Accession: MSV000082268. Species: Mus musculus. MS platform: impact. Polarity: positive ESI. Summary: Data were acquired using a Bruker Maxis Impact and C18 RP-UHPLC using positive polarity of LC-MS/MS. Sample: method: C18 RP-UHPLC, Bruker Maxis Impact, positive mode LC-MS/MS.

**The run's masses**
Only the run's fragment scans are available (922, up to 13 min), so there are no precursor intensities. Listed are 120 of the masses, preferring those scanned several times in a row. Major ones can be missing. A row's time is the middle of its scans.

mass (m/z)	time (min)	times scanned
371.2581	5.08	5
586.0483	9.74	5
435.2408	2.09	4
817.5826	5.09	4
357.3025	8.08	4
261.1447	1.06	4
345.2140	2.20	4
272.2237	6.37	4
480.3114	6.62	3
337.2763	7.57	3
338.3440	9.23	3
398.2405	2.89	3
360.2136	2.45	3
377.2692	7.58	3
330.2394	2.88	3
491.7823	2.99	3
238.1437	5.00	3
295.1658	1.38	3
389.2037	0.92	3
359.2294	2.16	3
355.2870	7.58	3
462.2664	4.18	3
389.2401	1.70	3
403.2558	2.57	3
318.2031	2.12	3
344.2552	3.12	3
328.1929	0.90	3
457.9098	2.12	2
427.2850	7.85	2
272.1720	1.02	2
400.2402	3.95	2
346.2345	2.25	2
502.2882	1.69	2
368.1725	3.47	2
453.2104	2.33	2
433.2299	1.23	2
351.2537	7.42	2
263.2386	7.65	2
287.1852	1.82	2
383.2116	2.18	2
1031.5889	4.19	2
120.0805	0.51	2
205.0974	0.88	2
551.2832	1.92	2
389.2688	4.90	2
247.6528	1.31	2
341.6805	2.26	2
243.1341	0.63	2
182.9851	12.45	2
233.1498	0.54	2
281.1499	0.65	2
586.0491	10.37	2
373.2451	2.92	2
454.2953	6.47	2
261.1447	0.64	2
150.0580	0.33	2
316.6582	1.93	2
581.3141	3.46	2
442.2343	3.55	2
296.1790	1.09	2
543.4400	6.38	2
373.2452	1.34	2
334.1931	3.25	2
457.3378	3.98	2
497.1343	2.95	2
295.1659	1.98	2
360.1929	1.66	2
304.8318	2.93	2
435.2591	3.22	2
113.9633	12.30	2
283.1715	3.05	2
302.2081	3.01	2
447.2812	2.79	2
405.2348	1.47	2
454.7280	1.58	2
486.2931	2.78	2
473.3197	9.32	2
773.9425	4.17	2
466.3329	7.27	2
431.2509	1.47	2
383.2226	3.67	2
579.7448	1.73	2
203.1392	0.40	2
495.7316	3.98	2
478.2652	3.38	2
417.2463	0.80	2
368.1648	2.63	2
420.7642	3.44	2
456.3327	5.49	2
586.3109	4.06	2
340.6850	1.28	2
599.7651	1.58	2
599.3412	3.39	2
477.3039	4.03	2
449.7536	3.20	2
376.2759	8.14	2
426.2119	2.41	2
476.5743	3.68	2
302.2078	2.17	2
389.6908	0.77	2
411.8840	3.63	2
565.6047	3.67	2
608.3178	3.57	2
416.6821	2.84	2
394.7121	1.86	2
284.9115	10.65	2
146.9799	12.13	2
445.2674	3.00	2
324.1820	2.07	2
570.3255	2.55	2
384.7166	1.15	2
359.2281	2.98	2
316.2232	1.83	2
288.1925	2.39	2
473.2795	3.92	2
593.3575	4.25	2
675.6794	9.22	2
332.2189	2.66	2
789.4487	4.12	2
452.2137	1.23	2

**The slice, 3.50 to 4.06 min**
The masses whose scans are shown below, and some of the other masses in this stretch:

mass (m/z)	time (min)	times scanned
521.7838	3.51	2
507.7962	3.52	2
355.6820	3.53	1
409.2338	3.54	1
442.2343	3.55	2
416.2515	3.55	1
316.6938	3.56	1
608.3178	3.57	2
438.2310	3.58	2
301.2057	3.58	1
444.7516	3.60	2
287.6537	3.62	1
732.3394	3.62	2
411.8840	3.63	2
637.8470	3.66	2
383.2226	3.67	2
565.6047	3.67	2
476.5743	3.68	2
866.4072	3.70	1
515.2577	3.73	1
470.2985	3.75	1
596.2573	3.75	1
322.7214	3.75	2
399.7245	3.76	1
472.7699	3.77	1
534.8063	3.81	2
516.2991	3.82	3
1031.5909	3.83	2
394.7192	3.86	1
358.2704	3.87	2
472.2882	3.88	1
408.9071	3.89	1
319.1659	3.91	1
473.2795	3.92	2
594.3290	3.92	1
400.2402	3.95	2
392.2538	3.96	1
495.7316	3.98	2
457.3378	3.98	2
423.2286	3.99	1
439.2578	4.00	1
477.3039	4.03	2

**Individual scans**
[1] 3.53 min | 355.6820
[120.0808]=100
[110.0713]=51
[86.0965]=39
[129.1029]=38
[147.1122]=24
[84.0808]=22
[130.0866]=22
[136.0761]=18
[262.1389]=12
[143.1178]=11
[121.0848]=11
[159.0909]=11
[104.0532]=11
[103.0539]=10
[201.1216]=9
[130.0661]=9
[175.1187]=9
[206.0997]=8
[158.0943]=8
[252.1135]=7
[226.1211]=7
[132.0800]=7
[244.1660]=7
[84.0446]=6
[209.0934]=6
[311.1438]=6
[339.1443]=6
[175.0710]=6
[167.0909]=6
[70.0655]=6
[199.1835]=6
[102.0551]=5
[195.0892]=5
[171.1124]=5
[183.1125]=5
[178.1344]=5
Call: Low-mass fragments fit 102.0551 C4H8NO2+, 86.0965 C5H12N+, 84.0808 C5H10N+, 70.0655 C4H8N+.

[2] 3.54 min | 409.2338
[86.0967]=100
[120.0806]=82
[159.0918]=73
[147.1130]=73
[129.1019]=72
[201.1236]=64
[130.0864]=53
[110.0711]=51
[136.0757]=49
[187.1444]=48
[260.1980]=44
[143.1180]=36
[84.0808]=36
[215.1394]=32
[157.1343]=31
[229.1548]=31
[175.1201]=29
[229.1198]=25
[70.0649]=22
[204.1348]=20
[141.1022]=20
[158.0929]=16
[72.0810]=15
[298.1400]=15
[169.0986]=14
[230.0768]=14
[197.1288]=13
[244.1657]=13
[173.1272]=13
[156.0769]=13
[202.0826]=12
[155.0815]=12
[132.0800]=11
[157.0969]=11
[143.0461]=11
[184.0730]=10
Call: Low-mass fragments fit 86.0967 C5H12N+, 84.0808 C5H10N+, 72.0810 C4H10N+, 70.0649 C4H8N+. Ranked ion formulas (unconfirmed): C21H33N2O6+, score 0.10.

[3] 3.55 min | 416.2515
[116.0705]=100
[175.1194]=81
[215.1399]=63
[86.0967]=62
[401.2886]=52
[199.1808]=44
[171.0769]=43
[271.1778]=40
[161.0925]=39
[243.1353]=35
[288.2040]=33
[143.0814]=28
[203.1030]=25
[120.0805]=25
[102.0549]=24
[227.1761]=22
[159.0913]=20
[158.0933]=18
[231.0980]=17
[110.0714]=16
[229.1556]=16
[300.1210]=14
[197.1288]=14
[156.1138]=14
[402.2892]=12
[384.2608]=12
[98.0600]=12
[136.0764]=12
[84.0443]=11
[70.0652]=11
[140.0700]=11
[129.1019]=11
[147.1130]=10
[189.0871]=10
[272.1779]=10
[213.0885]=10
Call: Low-mass fragments fit 116.0705 C5H10NO2+, 102.0549 C4H8NO2+, 86.0967 C5H12N+, 70.0652 C4H8N+.

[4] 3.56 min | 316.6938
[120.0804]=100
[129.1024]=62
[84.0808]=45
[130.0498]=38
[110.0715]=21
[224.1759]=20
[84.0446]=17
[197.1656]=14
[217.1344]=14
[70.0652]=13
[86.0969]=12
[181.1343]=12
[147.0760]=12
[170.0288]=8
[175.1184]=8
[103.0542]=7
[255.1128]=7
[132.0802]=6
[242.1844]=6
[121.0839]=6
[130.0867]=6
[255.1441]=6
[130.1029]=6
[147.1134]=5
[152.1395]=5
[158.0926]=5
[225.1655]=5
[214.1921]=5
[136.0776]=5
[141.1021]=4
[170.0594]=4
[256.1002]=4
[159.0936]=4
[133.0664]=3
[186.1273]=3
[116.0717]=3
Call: Low-mass fragments fit 86.0969 C5H12N+, 84.0808 C5H10N+, 70.0652 C4H8N+.

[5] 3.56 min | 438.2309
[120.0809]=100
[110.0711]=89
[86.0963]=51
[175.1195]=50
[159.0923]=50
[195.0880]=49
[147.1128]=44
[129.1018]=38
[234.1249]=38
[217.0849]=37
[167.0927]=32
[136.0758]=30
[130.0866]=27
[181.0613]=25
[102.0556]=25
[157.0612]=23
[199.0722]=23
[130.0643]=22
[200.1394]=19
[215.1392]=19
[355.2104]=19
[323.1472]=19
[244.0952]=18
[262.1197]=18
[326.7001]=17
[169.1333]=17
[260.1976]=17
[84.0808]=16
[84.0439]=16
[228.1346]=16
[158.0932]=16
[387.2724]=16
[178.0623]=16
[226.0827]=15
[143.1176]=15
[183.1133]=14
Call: Low-mass fragments fit 102.0556 C4H8NO2+, 86.0963 C5H12N+, 84.0808 C5H10N+.

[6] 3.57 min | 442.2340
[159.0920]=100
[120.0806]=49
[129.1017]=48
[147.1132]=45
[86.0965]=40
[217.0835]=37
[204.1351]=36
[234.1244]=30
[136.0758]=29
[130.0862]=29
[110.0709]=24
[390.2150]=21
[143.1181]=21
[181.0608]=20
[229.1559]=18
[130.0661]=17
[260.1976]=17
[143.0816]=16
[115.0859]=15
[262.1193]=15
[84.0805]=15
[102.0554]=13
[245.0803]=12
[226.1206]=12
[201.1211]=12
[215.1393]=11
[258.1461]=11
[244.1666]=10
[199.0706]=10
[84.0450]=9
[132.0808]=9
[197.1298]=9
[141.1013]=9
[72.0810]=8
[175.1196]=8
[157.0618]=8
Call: Low-mass fragments fit 115.0859 C5H11N2O+, 102.0554 C4H8NO2+, 86.0965 C5H12N+, 84.0805 C5H10N+, 84.0450 C4H6NO+, 72.0810 C4H10N+. Ranked ion formulas (unconfirmed): C24H32N3O5+, score 0.13.

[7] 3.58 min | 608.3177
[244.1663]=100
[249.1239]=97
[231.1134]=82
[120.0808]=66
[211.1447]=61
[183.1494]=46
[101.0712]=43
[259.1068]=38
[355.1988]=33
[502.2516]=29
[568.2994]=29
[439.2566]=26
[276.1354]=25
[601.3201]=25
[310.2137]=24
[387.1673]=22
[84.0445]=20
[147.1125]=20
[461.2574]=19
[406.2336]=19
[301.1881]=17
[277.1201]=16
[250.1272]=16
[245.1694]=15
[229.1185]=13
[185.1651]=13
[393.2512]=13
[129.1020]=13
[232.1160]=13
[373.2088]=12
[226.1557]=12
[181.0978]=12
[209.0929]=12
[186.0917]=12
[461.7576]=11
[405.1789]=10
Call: Low-mass fragments fit 101.0712 C4H9N2O+.

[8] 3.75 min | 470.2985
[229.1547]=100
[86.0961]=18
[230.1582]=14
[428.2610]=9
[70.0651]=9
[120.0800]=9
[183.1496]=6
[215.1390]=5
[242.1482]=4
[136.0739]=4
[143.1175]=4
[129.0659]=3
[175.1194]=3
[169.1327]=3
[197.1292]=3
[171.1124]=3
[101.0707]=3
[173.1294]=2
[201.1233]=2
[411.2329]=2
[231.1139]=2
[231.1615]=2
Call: C22H40N5O6+; most likely C22H39N5O6 as [M+H]+. No structure assigned. Class: Polypeptides.
Peak assignments: 229.1547 C11H21N2O3+; 215.1390 C10H19N2O3+; 183.1496 C10H19N2O+; 86.0961 C5H12N+; 70.0651 C4H8N+

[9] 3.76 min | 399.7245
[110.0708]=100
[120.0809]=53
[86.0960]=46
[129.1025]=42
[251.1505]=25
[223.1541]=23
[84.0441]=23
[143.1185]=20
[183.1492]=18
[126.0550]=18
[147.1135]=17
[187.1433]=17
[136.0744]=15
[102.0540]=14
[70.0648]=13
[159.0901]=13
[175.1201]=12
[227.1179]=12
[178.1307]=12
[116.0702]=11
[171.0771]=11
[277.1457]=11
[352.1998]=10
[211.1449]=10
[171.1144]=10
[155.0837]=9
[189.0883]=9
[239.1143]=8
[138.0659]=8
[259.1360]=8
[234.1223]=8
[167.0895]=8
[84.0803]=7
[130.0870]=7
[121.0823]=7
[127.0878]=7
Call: Low-mass fragments fit 116.0702 C5H10NO2+, 102.0540 C4H8NO2+, 86.0960 C5H12N+, 84.0803 C5H10N+, 70.0648 C4H8N+.

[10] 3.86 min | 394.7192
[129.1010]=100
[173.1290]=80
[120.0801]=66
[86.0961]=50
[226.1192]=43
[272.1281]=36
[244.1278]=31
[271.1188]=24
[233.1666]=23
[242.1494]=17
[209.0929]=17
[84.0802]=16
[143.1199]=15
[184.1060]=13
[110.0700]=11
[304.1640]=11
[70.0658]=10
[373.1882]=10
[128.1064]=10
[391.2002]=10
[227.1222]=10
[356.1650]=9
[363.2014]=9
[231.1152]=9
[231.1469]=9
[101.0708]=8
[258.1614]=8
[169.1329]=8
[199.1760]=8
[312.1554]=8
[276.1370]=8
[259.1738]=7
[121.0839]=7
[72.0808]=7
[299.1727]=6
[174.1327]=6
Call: Low-mass fragments fit 101.0708 C4H9N2O+, 86.0961 C5H12N+, 84.0802 C5H10N+, 72.0808 C4H10N+, 70.0658 C4H8N+.

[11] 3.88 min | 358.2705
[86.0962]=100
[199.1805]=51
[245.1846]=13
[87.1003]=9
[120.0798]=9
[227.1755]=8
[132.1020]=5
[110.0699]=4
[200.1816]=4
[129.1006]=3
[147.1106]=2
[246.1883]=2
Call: C18H36N3O4+; most likely C18H35N3O4 as [M+H]+. No structure assigned.
Possible structures for C18H35N3O4 [M+H]+ (probability): Leu-leu-leu, CC(C)CC(N)C(=O)NC(CC(C)C)C(=O)NC(CC(C)C)C(=O)O: 0.15; Ile-Ile-Ile, CCC(C)C(N)C(=O)NC(C(=O)NC(C(=O)O)C(C)CC)C(C)CC: 0.04; something else: 0.81
Peak assignments: 245.1846 C12H25N2O3+; 227.1755 C12H23N2O2+; 199.1805 C11H23N2O+; 132.1020 C6H14NO2+; 110.0699 C5H8N3+; 86.0962 C5H12N+

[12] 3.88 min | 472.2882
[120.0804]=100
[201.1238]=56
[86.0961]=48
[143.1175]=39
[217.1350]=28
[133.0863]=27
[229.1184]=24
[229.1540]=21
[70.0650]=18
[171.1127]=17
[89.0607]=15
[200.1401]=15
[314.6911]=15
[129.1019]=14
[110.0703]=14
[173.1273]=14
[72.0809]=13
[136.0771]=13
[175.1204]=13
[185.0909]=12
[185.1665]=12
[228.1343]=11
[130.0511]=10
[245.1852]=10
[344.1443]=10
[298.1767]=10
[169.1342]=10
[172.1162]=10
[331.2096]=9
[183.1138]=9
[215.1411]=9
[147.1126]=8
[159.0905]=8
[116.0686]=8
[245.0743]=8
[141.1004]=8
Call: Low-mass fragments fit 89.0607 C4H9O2+, 86.0961 C5H12N+, 72.0809 C4H10N+, 70.0650 C4H8N+.

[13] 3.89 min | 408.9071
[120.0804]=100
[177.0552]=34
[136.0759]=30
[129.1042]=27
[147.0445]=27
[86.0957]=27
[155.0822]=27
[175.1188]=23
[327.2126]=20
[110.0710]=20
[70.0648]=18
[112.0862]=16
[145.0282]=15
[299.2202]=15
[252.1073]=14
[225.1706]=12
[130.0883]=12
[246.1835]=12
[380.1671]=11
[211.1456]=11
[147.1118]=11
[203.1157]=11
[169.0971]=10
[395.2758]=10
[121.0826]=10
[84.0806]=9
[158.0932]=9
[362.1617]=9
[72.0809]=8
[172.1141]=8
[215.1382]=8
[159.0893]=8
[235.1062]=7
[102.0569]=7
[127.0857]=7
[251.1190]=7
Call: Low-mass fragments fit 86.0957 C5H12N+, 84.0806 C5H10N+, 72.0809 C4H10N+, 70.0648 C4H8N+.

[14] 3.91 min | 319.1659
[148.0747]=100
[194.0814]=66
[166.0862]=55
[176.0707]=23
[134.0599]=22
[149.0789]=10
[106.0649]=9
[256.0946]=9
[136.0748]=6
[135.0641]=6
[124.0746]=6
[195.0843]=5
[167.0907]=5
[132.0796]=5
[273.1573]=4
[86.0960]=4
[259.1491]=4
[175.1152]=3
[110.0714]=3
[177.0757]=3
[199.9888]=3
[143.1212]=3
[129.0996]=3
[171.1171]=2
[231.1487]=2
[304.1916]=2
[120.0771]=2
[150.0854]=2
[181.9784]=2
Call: C17H23N2O4+; most likely C17H22N2O4 as [M+H]+. No structure assigned.
Peak assignments: 273.1573 C16H21N2O2+ loss of CH2O2; 256.0946 C15H14NO3+; 194.0814 C10H12NO3+; 176.0707 C10H10NO2+; 166.0862 C9H12NO2+; 148.0747 C9H10NO+; 134.0599 C8H8NO+; 132.0796 C9H10N+; 124.0746 C7H10NO+; 106.0649 C7H8N+; 86.0960 C5H12N+

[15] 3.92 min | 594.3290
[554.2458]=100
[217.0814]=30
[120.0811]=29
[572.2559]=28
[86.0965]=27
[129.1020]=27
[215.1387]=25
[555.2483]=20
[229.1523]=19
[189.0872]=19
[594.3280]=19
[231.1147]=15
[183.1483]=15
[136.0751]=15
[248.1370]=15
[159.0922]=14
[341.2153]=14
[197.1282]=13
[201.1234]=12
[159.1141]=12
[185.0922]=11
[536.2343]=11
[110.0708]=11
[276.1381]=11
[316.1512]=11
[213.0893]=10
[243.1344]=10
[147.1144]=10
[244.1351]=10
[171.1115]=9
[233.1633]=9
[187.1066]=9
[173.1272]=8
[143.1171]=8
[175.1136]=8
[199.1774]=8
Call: C27H49N5NaO6S+; most likely C27H49N5O6S as [M+Na]+. No structure assigned. Another ion of the same compound would help confirm this.
Peak assignments: 594.3280 C27H49N5NaO6S+ precursor; 173.1272 C8H17N2O2+; 159.0922 C10H11N2+; 143.1171 C7H15N2O+; 110.0708 C5H8N3+; 86.0965 C5H12N+

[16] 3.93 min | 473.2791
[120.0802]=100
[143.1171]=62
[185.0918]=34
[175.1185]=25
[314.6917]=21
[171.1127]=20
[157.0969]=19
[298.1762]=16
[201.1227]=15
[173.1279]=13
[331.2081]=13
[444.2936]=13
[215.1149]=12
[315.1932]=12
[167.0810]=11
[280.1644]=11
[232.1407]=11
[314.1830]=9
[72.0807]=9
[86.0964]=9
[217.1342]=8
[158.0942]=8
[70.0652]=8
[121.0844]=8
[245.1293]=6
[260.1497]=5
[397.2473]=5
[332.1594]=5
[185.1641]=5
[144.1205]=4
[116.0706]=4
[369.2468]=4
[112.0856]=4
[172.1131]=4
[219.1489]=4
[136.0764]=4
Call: Ion formula probably C22H41N4O5S+. This spectrum alone may not be enough to confirm it.
Peak assignments: 280.1644 C14H22N3O3+; 260.1497 C12H22NO5+; 215.1149 C8H15N4O3+; 201.1227 C9H17N2O3+; 185.1641 C10H21N2O+; 185.0918 C8H13N2O3+; 173.1279 C8H17N2O2+; 171.1127 C8H15N2O2+; 167.0810 C8H11N2O2+; 157.0969 C7H13N2O2+; 143.1171 C7H15N2O+; 116.0706 C5H10NO2+; 112.0856 C5H10N3+; 86.0964 C5H12N+; 72.0807 C4H10N+; 70.0652 C4H8N+

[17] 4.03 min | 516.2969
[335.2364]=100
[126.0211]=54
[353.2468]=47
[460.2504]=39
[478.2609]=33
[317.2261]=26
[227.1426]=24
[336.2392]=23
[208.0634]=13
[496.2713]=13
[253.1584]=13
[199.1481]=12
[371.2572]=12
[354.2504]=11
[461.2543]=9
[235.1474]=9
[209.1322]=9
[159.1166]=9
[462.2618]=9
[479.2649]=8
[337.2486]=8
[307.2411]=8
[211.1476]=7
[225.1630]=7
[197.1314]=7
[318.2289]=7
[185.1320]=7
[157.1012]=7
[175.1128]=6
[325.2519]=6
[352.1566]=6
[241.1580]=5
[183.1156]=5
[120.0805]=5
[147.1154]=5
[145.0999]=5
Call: [M+H]+ of C26H45NO7S; probably Taurocholic acid, CC(CCC(=O)NCCS(=O)(=O)O)C1CCC2C3C(O)CC4CC(O)CCC4(C)C3CC(O)C12C or a near isomer. Class: Steroids and steroid derivatives.
Possible structures for C26H45NO7S [M+H]+ (probability): Taurocholic acid, CC(CCC(=O)NCCS(=O)(=O)O)C1CCC2C3C(O)CC4CC(O)CCC4(C)C3CC(O)C12C: 0.06; CC(CCC(=O)NCCS(=O)(=O)O)C1CCC2C3(O)CCC4CC(O)CCC4(C)C3CC(O)C12C: 0.06; CC(CCC(=O)O)C1CCC2C3C(O)CC4CC(O)CC(S(=O)(=O)CCN)C4(C)C3CC(O)C12C: 0.06; something else: 0.82
Peak assignments: 462.2618 C26H40NO4S+ loss of 3 H2O; 337.2486 C24H33O+; 307.2411 C23H31+; 253.1584 C18H21O+; 241.1580 C17H21O+; 235.1474 C18H19+; 227.1426 C16H19O+; 225.1630 C17H21+; 211.1476 C16H19+; 209.1322 C16H17+; 208.0634 C7H14NO4S+; 199.1481 C15H19+; 197.1314 C15H17+; 185.1320 C14H17+; 183.1156 C14H15+; 159.1166 C12H15+; 157.1012 C12H13+; 145.0999 C11H13+; 126.0211 C2H8NO3S+

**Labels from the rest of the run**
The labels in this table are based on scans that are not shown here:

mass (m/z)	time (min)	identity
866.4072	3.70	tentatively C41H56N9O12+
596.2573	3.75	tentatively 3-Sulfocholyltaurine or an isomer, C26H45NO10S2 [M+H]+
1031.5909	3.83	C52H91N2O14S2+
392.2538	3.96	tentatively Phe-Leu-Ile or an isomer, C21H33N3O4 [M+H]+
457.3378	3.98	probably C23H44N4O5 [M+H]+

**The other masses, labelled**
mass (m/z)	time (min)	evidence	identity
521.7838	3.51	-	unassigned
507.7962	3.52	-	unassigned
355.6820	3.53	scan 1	unassigned
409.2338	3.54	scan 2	unassigned
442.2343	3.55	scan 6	unassigned
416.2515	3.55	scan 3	unassigned
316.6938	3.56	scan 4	unassigned
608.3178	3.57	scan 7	unassigned
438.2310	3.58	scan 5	unassigned
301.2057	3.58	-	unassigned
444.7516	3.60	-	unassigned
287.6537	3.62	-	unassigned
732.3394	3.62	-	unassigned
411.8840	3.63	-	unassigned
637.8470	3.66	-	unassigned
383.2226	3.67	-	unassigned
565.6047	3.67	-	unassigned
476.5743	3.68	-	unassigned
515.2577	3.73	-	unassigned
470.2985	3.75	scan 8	probably C22H39N5O6 [M+H]+
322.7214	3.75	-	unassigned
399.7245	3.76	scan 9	unassigned
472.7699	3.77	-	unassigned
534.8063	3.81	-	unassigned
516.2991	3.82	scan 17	likely Taurocholic acid or an isomer, C26H45NO7S [M+H]+
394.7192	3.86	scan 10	unassigned
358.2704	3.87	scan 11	probably C18H35N3O4 [M+H]+
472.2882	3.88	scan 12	unassigned
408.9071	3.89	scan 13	unassigned
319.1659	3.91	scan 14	probably C17H22N2O4 [M+H]+
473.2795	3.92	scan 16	tentatively C22H41N4O5S+
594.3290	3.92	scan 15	probably C27H49N5O6S [M+Na]+
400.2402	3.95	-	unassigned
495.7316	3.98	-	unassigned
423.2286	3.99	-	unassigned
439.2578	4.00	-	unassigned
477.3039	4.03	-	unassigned